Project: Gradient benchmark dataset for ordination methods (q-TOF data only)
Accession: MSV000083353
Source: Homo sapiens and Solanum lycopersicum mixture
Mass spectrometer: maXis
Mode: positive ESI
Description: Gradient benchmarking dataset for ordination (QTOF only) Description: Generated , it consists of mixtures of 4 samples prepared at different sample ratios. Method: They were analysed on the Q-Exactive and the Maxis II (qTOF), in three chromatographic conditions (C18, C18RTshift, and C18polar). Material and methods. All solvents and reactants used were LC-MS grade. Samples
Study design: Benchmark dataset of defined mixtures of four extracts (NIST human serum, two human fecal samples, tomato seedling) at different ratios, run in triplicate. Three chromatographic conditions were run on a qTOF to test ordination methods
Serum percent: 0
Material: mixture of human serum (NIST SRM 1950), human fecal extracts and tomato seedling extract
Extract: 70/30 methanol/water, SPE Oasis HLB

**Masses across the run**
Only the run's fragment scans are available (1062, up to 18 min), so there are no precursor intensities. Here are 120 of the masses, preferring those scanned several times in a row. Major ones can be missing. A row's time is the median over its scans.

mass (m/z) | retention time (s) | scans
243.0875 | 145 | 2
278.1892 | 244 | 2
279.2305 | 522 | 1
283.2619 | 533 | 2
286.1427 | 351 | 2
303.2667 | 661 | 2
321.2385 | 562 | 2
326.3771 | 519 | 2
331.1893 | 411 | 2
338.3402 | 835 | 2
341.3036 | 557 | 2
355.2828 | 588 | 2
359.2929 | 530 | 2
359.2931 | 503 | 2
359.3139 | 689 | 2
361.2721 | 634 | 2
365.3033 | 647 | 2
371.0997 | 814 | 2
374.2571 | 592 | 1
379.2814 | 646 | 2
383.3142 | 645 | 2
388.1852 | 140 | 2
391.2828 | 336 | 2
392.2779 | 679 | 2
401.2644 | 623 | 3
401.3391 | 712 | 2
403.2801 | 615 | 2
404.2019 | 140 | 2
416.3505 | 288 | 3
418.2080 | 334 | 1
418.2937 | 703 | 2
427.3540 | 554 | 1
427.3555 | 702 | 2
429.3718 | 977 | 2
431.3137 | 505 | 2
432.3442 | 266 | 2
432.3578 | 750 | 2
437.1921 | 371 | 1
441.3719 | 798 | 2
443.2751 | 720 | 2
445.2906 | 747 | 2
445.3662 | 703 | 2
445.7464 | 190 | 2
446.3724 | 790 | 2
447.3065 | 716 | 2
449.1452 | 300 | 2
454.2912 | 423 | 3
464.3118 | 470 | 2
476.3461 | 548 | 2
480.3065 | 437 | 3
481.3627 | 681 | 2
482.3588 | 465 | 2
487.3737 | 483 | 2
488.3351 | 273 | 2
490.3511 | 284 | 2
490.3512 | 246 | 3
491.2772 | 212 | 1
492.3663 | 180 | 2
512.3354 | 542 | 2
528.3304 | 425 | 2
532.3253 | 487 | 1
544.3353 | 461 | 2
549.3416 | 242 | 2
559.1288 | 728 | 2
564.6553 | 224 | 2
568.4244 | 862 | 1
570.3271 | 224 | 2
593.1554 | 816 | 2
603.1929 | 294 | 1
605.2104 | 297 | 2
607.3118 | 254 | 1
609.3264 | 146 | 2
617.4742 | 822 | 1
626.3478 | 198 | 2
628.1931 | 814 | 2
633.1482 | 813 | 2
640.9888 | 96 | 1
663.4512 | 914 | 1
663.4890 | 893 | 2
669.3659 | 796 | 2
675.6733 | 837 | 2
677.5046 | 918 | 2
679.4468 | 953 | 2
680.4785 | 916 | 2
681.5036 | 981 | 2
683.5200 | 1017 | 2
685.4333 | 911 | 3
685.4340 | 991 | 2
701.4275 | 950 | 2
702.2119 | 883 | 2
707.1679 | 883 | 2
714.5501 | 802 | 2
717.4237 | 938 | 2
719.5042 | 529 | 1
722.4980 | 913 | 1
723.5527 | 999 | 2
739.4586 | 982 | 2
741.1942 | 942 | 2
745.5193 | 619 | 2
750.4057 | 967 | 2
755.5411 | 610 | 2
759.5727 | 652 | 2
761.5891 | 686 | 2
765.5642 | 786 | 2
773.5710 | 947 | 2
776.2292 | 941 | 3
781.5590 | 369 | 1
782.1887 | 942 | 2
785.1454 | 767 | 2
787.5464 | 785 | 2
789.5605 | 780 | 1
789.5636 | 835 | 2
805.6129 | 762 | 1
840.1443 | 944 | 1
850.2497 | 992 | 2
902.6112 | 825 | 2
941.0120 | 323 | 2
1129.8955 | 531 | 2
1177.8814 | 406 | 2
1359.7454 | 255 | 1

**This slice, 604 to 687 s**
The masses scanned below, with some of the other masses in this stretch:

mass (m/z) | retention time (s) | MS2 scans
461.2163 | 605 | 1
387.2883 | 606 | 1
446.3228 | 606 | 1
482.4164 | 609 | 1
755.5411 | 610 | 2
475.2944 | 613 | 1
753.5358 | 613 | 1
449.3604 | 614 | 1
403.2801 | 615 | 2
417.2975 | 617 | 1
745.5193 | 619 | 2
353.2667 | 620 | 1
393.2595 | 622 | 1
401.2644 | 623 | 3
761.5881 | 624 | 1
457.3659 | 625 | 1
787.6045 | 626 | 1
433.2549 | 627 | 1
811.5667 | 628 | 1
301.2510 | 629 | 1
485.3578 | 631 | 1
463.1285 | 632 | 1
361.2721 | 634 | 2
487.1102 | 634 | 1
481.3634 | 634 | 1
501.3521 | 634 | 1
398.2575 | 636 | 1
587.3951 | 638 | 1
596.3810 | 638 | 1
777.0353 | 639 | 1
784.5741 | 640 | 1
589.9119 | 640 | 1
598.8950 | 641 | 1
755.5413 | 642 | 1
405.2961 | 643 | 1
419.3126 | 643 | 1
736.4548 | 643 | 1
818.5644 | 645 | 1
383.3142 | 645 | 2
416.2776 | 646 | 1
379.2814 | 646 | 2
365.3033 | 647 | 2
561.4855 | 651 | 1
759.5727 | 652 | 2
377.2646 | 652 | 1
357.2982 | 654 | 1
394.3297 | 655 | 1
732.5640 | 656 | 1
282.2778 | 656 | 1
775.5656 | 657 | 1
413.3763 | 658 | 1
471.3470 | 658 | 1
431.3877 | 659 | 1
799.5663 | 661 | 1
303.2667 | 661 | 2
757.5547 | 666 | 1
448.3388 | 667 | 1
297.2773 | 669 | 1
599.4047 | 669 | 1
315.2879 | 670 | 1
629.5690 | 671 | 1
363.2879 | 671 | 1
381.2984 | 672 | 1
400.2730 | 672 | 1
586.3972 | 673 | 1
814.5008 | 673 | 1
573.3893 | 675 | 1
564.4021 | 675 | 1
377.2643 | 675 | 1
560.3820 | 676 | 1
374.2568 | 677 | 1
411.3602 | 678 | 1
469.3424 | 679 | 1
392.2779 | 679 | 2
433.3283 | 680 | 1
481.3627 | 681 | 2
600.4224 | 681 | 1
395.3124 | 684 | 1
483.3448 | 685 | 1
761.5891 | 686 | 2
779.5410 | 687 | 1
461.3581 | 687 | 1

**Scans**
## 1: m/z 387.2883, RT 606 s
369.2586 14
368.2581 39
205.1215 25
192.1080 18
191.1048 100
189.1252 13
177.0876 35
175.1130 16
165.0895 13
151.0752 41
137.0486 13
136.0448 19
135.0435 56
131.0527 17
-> Not annotated.

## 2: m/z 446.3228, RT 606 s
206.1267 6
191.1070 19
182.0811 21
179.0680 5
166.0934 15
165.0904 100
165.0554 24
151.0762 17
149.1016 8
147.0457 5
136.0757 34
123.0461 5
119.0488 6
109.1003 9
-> Ion formula probably C27H44NO4+. This scan alone may not settle the call.
Peak formulas, by exact mass:
  191.1070 C12H15O2+
  182.0811 C9H12NO3+
  165.0904 C10H13O2+
  136.0757 C8H10NO+
  119.0488 C8H7O+
  109.1003 C8H13+

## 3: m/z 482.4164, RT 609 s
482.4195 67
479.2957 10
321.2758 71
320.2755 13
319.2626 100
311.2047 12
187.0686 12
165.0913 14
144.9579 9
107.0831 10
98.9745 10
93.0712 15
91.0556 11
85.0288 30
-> Low-mass fragments fit 165.0913 C10H13O2+, 85.0288 C4H5O2+.

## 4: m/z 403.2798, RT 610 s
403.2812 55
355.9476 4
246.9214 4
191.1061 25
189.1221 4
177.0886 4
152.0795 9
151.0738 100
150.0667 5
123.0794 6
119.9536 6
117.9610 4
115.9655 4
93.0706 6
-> Ion formula C23H40NaO4+; adduct and structure open. Another ion of the same compound would help confirm this.

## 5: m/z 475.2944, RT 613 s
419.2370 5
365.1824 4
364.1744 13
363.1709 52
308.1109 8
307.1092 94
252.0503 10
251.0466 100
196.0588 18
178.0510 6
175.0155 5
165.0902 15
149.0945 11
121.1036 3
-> C28H44O4P+; most likely C28H43O4P as [M+H]+. No structure assigned. This scan alone may not settle the call.
Peak formulas, by exact mass:
  363.1709 C20H28O4P+
  307.1092 C16H20O4P+
  251.0466 C12H12O4P+
  175.0155 C6H8O4P+

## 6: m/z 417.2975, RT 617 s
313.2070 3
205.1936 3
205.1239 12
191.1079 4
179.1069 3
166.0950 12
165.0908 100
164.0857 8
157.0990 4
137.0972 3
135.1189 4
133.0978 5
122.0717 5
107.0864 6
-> C26H41O4+; most likely C26H40O4 as [M+H]+. No structure assigned. Likely class: Prenol lipids.
Peak formulas, by exact mass:
  165.0908 C10H13O2+
Structure candidates for C26H40O4 [M+H]+, most likely first:
  CC(C)=CCCC(C)=CCOCCOCC1(C)CCc2c(C)c(O)c(C)c(C)c2O1: 0.20
  CC(=CCCCCC(C)C(=O)O)CCCC1(C)CCc2c(C)c(O)c(C)c(C)c2O1: 0.04
  other: 0.76

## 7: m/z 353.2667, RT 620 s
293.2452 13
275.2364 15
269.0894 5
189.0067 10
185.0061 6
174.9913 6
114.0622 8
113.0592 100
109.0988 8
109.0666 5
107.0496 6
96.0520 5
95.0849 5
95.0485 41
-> Ion formula C21H37O4+; adduct and structure open. This scan alone may not settle the call.
Peak formulas, by exact mass:
  275.2364 C19H31O+
  113.0592 C6H9O2+
  107.0496 C7H7O+
  95.0849 C7H11+
  95.0485 C6H7O+

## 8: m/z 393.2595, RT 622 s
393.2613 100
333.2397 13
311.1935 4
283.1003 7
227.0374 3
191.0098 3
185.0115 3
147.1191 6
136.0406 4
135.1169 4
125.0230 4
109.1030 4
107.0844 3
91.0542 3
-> Ion formula probably C21H38NaO5+.

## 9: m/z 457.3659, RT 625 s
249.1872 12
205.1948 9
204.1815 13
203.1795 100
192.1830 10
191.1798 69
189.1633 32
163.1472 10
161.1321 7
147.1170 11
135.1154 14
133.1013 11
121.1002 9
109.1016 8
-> [M+H]+ of C30H48O3; a weak lead is Oleanolic acid, CC1(C)CCC2(C(=O)O)CCC3(C)C(=CCC4C5(C)CCC(O)C(C)(C)C5CCC43C)C2C1 or something close to it. Likely class: Prenol lipids.
Peak formulas, by exact mass:
  205.1948 C15H25+
  203.1795 C15H23+
  191.1798 C14H23+
  189.1633 C14H21+
  163.1472 C12H19+
  161.1321 C12H17+
  147.1170 C11H15+
  133.1013 C10H13+
  121.1002 C9H13+
  109.1016 C8H13+
Structure candidates for C30H48O3 [M+H]+, most likely first:
  Oleanolic acid, CC1(C)CCC2(C(=O)O)CCC3(C)C(=CCC4C5(C)CCC(O)C(C)(C)C5CCC43C)C2C1: 0.11
  Ursolic acid, CC1CCC2(C(=O)O)CCC3(C)C(=CCC4C5(C)CCC(O)C(C)(C)C5CCC43C)C2C1C: 0.11
  Katonic acid, CC1(C(=O)O)CCC2(C)CCC3(C)C(=CCC4C5(C)CCC(O)C(C)(C)C5CCC43C)C2C1: 0.07
  Ursolic acid (Malol), CC1CC(C(=O)O)C2CCC3(C)C(=CCC4C5(C)CCC(O)C(C)(C)C5CCC43C)C2C1C: 0.05
  Oleanolic Acid (Caryophyllin), CC1(C)CC(C(=O)O)C2CCC3(C)C(=CCC4C5(C)CCC(O)C(C)(C)C5CCC43C)C2C1: 0.05
  other: 0.61

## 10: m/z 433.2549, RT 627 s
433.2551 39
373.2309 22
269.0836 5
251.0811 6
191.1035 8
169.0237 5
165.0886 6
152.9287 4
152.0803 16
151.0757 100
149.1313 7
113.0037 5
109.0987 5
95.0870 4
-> Ion formula probably C25H37O6+. This scan alone may not settle the call.
Peak formulas, by exact mass:
  433.2551 C25H37O6+ precursor
  151.0757 C9H11O2+
  149.1313 C11H17+

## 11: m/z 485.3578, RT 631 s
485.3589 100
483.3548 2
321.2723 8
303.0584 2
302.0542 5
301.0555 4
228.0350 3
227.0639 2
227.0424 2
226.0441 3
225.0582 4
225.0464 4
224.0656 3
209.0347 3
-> Ion formula C29H50NaO4+; adduct and structure open. Another ion of the same compound would help confirm this.

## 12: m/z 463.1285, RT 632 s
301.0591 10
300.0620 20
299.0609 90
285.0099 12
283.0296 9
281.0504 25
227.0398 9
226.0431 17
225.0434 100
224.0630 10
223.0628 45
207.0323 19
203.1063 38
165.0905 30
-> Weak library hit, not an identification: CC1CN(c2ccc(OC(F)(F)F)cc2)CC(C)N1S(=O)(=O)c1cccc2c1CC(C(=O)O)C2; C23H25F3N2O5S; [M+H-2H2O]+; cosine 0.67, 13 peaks.

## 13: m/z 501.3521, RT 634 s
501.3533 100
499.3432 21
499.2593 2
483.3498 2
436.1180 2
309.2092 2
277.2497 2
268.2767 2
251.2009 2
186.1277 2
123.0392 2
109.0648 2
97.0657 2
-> Ion formula probably C29H50NaO5+. This scan alone may not settle the call.

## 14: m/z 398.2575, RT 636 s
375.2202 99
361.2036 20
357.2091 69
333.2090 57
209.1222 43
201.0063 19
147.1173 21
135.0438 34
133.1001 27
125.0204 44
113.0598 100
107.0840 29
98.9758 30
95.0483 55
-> Low-mass fragments fit 133.1001 C10H13+, 113.0598 C6H9O2+.

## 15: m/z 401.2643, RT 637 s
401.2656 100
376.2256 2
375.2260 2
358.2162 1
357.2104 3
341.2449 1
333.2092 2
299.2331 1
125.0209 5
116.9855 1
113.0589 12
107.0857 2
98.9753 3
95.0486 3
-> Ion formula probably C23H38NaO4+. This scan alone may not settle the call.
Peak formulas, by exact mass:
  401.2656 C23H38NaO4+ precursor
  341.2449 C21H34NaO2+
  299.2331 C19H32NaO+
  125.0209 C4H6NaO3+
  113.0589 C6H9O2+
  107.0857 C8H11+
  95.0486 C6H7O+

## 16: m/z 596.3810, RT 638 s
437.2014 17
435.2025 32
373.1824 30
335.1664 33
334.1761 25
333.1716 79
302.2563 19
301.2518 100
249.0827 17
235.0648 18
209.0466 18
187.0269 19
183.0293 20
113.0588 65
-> Unknown.

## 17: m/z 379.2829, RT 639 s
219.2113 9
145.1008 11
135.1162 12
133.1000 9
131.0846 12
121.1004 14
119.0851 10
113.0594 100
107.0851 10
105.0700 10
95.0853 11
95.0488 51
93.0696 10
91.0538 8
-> C23H39O4+; most likely C23H38O4 as [M+H]+. No structure assigned.
Peak formulas, by exact mass:
  145.1008 C11H13+
  135.1162 C10H15+
  133.1000 C10H13+
  131.0846 C10H11+
  121.1004 C9H13+
  119.0851 C9H11+
  113.0594 C6H9O2+
  107.0851 C8H11+
  105.0700 C8H9+
  95.0853 C7H11+
  95.0488 C6H7O+
  93.0696 C7H9+
  91.0538 C7H7+
Structure candidates for C23H38O4 [M+H]+, most likely first:
  Persenone A, CCCCCC=CCC=CCCCCCC=CC(=O)CC(O)COC(C)=O: 0.49
  other: 0.51

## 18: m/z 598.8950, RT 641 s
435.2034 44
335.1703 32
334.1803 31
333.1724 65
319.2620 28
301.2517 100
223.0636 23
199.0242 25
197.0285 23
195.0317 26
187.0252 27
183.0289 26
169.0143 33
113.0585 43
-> No confident match or formula.

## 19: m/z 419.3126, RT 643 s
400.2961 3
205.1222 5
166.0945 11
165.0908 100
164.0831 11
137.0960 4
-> C26H43O4+; most likely C26H42O4 as [M+H]+. No structure assigned.
Peak formulas, by exact mass:
  205.1222 C13H17O2+
  165.0908 C10H13O2+
  164.0831 C10H12O2+•
  137.0960 C9H13O+
Structure candidates for C26H42O4 [M+H]+, most likely first:
  11'-Carboxy-alpha-chromanol, Cc1c(C)c2c(c(C)c1O)CCC(C)(CCCC(C)CCCC(C)CCC(=O)O)O2: 0.50
  CCCCCCOCCCCCCC(=O)C1(C)CCc2c(C)c(O)c(C)c(C)c2O1: 0.03
  other: 0.47

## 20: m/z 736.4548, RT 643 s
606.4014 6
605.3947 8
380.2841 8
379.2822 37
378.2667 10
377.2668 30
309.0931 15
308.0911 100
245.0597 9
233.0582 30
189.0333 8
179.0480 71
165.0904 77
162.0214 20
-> Ion formula probably C39H66N3O8S+.
Peak formulas, by exact mass:
  606.4014 C31H60NO8S+
  379.2822 C23H39O4+
  378.2667 C19H40NO4S+
  377.2668 C23H37O4+
  245.0597 C17H9O2+
  165.0904 C10H13O2+
  162.0214 C5H8NO3S+

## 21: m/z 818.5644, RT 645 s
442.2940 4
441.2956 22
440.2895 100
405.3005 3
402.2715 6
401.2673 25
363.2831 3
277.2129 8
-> Ion formula probably C45H82NNaO8P+.
Peak formulas, by exact mass:
  401.2673 C25H37O4+
  277.2129 C16H30NaO2+

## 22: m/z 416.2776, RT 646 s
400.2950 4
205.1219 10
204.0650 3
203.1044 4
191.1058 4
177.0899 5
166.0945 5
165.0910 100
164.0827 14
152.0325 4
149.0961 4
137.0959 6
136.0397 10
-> Ion formula probably C25H38NO4+. This scan alone may not settle the call.
Peak formulas, by exact mass:
  205.1219 C13H17O2+
  191.1058 C12H15O2+
  177.0899 C11H13O2+
  165.0910 C10H13O2+
  164.0827 C10H12O2+•
  137.0959 C9H13O+
  136.0397 C7H6NO2+

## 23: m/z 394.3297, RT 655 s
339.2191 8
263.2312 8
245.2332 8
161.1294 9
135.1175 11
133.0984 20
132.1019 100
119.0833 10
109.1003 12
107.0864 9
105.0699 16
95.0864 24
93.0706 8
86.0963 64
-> Probably FA 18:2 amide of leucine, C24H43NO3, as [M+H]+. This scan alone may not settle the call.
Peak formulas, by exact mass:
  132.1019 C6H14NO2+
  109.1003 C8H13+
  105.0699 C8H9+
  93.0706 C7H9+
  86.0963 C5H12N+

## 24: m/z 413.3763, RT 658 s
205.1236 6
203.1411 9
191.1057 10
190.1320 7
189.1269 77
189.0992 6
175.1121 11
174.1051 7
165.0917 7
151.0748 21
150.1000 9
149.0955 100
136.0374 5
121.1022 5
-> Likely alpha-Tocopherol, Cc1c(C)c2c(c(C)c1O)CCC(C)(CCCC(C)CCCC(C)CCCC(C)C)O2 or a close isomer (C29H50O2, [M+H-H2O]+). This scan alone may not settle the call.
Peak formulas, by exact mass:
  189.1269 C13H17O+
  175.1121 C12H15O+
  149.0955 C10H13O+

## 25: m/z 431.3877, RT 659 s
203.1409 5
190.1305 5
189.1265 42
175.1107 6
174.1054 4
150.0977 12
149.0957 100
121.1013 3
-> [M+H]+ of C29H50O2; a weak lead is alpha-Tocopherol, Cc1c(C)c2c(c(C)c1O)CCC(C)(CCCC(C)CCCC(C)CCCC(C)C)O2 or something close to it. Likely class: Prenol lipids.
Peak formulas, by exact mass:
  189.1265 C13H17O+
  175.1107 C12H15O+
  149.0957 C10H13O+
Structure candidates for C29H50O2 [M+H]+, most likely first:
  alpha-Tocopherol, Cc1c(C)c2c(c(C)c1O)CCC(C)(CCCC(C)CCCC(C)CCCC(C)C)O2: 0.06
  Cc1cc(C)c2c(c1C)OC(C)(CCCC(C)CCCC(C)CCCC(C)C)C(O)C2: 0.06
  Cc1cc(C)c2c(c1C)OC(C)(CCCC(C)CCCC(C)CCCC(C)CO)CC2 (in silico): 0.06
  Cc1c(C)c2c(c(C)c1O)CC(C)(CCCC(C)CCCC(C)CCCC(C)C)OC2: 0.04
  other: 0.78

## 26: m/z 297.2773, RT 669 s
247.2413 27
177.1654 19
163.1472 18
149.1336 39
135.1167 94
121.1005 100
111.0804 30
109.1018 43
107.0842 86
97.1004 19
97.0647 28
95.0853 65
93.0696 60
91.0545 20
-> C19H37O2+; most likely C19H36O2 as [M+H]+. No structure assigned. Likely class: Fatty Acyls.
Peak formulas, by exact mass:
  247.2413 C18H31+
  163.1472 C12H19+
  135.1167 C10H15+
  121.1005 C9H13+
  111.0804 C7H11O+
  109.1018 C8H13+
  97.1004 C7H13+
  97.0647 C6H9O+
  95.0853 C7H11+
  93.0696 C7H9+
  91.0545 C7H7+

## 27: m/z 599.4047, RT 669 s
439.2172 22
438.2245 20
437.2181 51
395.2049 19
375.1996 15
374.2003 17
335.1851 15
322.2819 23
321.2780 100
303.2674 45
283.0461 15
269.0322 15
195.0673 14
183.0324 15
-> Unknown.

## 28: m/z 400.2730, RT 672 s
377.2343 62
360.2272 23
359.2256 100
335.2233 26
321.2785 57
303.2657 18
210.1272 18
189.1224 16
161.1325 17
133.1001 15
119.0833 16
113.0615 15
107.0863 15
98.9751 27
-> Low-mass fragments fit 161.1325 C12H17+, 133.1001 C10H13+.

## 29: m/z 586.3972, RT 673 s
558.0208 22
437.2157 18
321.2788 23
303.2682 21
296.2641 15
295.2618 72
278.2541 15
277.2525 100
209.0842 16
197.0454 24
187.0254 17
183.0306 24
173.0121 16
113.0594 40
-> Low-mass fragments fit 113.0594 C6H9O2+.

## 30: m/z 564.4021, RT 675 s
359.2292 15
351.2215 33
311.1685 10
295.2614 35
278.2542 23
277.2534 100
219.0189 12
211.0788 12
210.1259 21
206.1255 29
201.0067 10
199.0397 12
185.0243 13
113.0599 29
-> Low-mass fragments fit 113.0599 C6H9O2+.

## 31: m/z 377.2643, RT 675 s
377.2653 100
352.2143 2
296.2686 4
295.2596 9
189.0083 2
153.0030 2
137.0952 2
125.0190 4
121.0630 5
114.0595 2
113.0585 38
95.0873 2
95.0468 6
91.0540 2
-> C21H38NaO4+; most likely C21H38O4 as [M+Na]+. No structure assigned. This scan alone may not settle the call.
Peak formulas, by exact mass:
  377.2653 C21H38NaO4+ precursor
  295.2596 C17H36NaO2+
  137.0952 C9H13O+
  121.0630 C6H10NaO+
  113.0585 C6H9O2+
  95.0468 C4H8NaO+
  91.0540 C7H7+

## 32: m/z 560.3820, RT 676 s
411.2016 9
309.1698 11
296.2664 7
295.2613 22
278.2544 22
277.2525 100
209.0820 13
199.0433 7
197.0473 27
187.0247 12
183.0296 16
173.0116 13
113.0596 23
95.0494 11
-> Low-mass fragments fit 113.0596 C6H9O2+, 95.0494 C6H7O+.

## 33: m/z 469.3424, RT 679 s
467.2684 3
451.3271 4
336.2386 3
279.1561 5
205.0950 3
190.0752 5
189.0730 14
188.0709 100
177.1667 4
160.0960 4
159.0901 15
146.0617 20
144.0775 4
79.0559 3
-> A weak lead: FA 18:1 amide of tryptophan, C29H44N2O3, [M+H]+. This scan alone may not settle the call.
Peak formulas, by exact mass:
  188.0709 C11H10NO2+

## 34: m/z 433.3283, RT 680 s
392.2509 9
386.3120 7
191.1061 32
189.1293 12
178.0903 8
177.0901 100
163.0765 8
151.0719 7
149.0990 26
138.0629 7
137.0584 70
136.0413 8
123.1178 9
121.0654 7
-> C27H45O4+; most likely C27H44O4 as [M+H]+. No structure assigned. This scan alone may not settle the call.
Peak formulas, by exact mass:
  191.1061 C12H15O2+
  177.0901 C11H13O2+
  137.0584 C8H9O2+
  121.0654 C8H9O+
Structure candidates for C27H44O4 [M+H]+, most likely first:
  Cc1cc(O)cc2c1OC(C)(CCCC(C)CCCC(C)CCCC(C)C(=O)O)CC2: 0.35
  other: 0.65

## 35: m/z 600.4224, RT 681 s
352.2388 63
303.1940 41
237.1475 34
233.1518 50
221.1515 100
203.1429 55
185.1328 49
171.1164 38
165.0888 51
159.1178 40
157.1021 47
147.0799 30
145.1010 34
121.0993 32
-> Low-mass fragments fit 171.1164 C13H15+, 145.1010 C11H13+.

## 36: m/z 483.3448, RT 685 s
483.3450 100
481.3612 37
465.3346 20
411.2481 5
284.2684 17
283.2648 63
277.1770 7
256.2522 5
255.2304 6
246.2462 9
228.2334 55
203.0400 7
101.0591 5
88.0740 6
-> Ion formula probably C29H48NaO4+. Another ion of the same compound would help confirm this.

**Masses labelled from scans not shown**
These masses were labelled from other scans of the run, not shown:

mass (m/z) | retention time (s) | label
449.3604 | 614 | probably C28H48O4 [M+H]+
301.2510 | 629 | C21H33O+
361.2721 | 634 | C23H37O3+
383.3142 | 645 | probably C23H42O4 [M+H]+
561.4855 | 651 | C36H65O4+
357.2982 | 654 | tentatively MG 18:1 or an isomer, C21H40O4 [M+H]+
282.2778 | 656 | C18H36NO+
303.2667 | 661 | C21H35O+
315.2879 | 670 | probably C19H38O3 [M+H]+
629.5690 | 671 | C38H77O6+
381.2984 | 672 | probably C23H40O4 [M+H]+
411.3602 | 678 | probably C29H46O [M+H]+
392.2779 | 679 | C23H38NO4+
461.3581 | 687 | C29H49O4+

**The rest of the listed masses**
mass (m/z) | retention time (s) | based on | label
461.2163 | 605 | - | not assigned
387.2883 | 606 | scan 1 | not assigned
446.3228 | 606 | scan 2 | tentatively C27H44NO4+
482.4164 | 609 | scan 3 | not assigned
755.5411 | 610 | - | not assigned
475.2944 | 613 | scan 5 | probably C28H43O4P [M+H]+
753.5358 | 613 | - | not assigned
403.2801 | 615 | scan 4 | probably C23H40NaO4+
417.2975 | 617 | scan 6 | probably C26H40O4 [M+H]+
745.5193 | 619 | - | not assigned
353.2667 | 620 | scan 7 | probably C21H37O4+
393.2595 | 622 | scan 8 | tentatively C21H38NaO5+
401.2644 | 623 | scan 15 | tentatively C23H38NaO4+
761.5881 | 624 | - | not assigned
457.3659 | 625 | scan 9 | tentatively Oleanolic acid or an isomer, C30H48O3 [M+H]+
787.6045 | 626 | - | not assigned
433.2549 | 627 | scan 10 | tentatively C25H37O6+
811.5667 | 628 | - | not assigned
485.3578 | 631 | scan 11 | probably C29H50NaO4+
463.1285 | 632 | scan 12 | not assigned
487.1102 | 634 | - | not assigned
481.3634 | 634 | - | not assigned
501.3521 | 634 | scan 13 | tentatively C29H50NaO5+
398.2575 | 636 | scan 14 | not assigned
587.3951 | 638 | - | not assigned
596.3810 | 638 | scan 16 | not assigned
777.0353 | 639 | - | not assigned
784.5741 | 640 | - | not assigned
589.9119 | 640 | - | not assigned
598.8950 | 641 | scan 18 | not assigned
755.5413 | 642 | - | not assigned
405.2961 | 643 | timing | probably [M+Na]+ of the molecule that gives 383.3142 (C23H42O4)
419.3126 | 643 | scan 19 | probably C26H42O4 [M+H]+
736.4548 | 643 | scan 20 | tentatively C39H66N3O8S+
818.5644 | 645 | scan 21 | tentatively C45H82NNaO8P+
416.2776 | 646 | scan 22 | tentatively C25H38NO4+
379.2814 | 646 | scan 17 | probably C23H38O4 [M+H]+
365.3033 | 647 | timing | probably [M+H-H2O]+ of the molecule that gives 383.3142 (C23H42O4)
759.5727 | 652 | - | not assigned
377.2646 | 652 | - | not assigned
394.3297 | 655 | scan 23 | likely FA 18:2 amide of leucine, C24H43NO3 [M+H]+
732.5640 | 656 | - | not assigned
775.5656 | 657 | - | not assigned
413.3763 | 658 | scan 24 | likely alpha-Tocopherol or an isomer, C29H50O2 [M+H-H2O]+
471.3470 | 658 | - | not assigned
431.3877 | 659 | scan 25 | tentatively alpha-Tocopherol or an isomer, C29H50O2 [M+H]+
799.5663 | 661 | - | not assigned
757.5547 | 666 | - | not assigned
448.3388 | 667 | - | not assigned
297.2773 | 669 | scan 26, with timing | probably [M+H-H2O]+ of the molecule that gives 315.2879 (C19H38O3)
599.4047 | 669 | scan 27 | not assigned
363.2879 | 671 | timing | probably [M+H-H2O]+ of the molecule that gives 381.2984 (C23H40O4)
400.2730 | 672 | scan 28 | not assigned
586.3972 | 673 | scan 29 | not assigned
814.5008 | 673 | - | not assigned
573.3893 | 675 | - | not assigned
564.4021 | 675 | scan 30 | not assigned
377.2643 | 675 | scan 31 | probably C21H38O4 [M+Na]+
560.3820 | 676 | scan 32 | not assigned
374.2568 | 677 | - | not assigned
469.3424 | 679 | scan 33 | tentatively FA 18:1 amide of tryptophan, C29H44N2O3 [M+H]+
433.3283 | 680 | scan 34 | probably C27H44O4 [M+H]+
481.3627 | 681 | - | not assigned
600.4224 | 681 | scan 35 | not assigned
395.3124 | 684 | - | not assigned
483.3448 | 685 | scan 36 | tentatively C29H48NaO4+
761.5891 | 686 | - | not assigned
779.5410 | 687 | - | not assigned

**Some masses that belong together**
- At 645 s, 3 masses probably come from one molecule, C23H42O4: 383.3142 [M+H]+, 405.2961 [M+Na]+ and 365.3033 [M+H-H2O]+.
- At 670 s, 2 masses probably come from one molecule, C19H38O3: 315.2879 [M+H]+ and 297.2773 [M+H-H2O]+.
- At 672 s, 2 masses probably come from one molecule, C23H40O4: 381.2984 [M+H]+ and 363.2879 [M+H-H2O]+.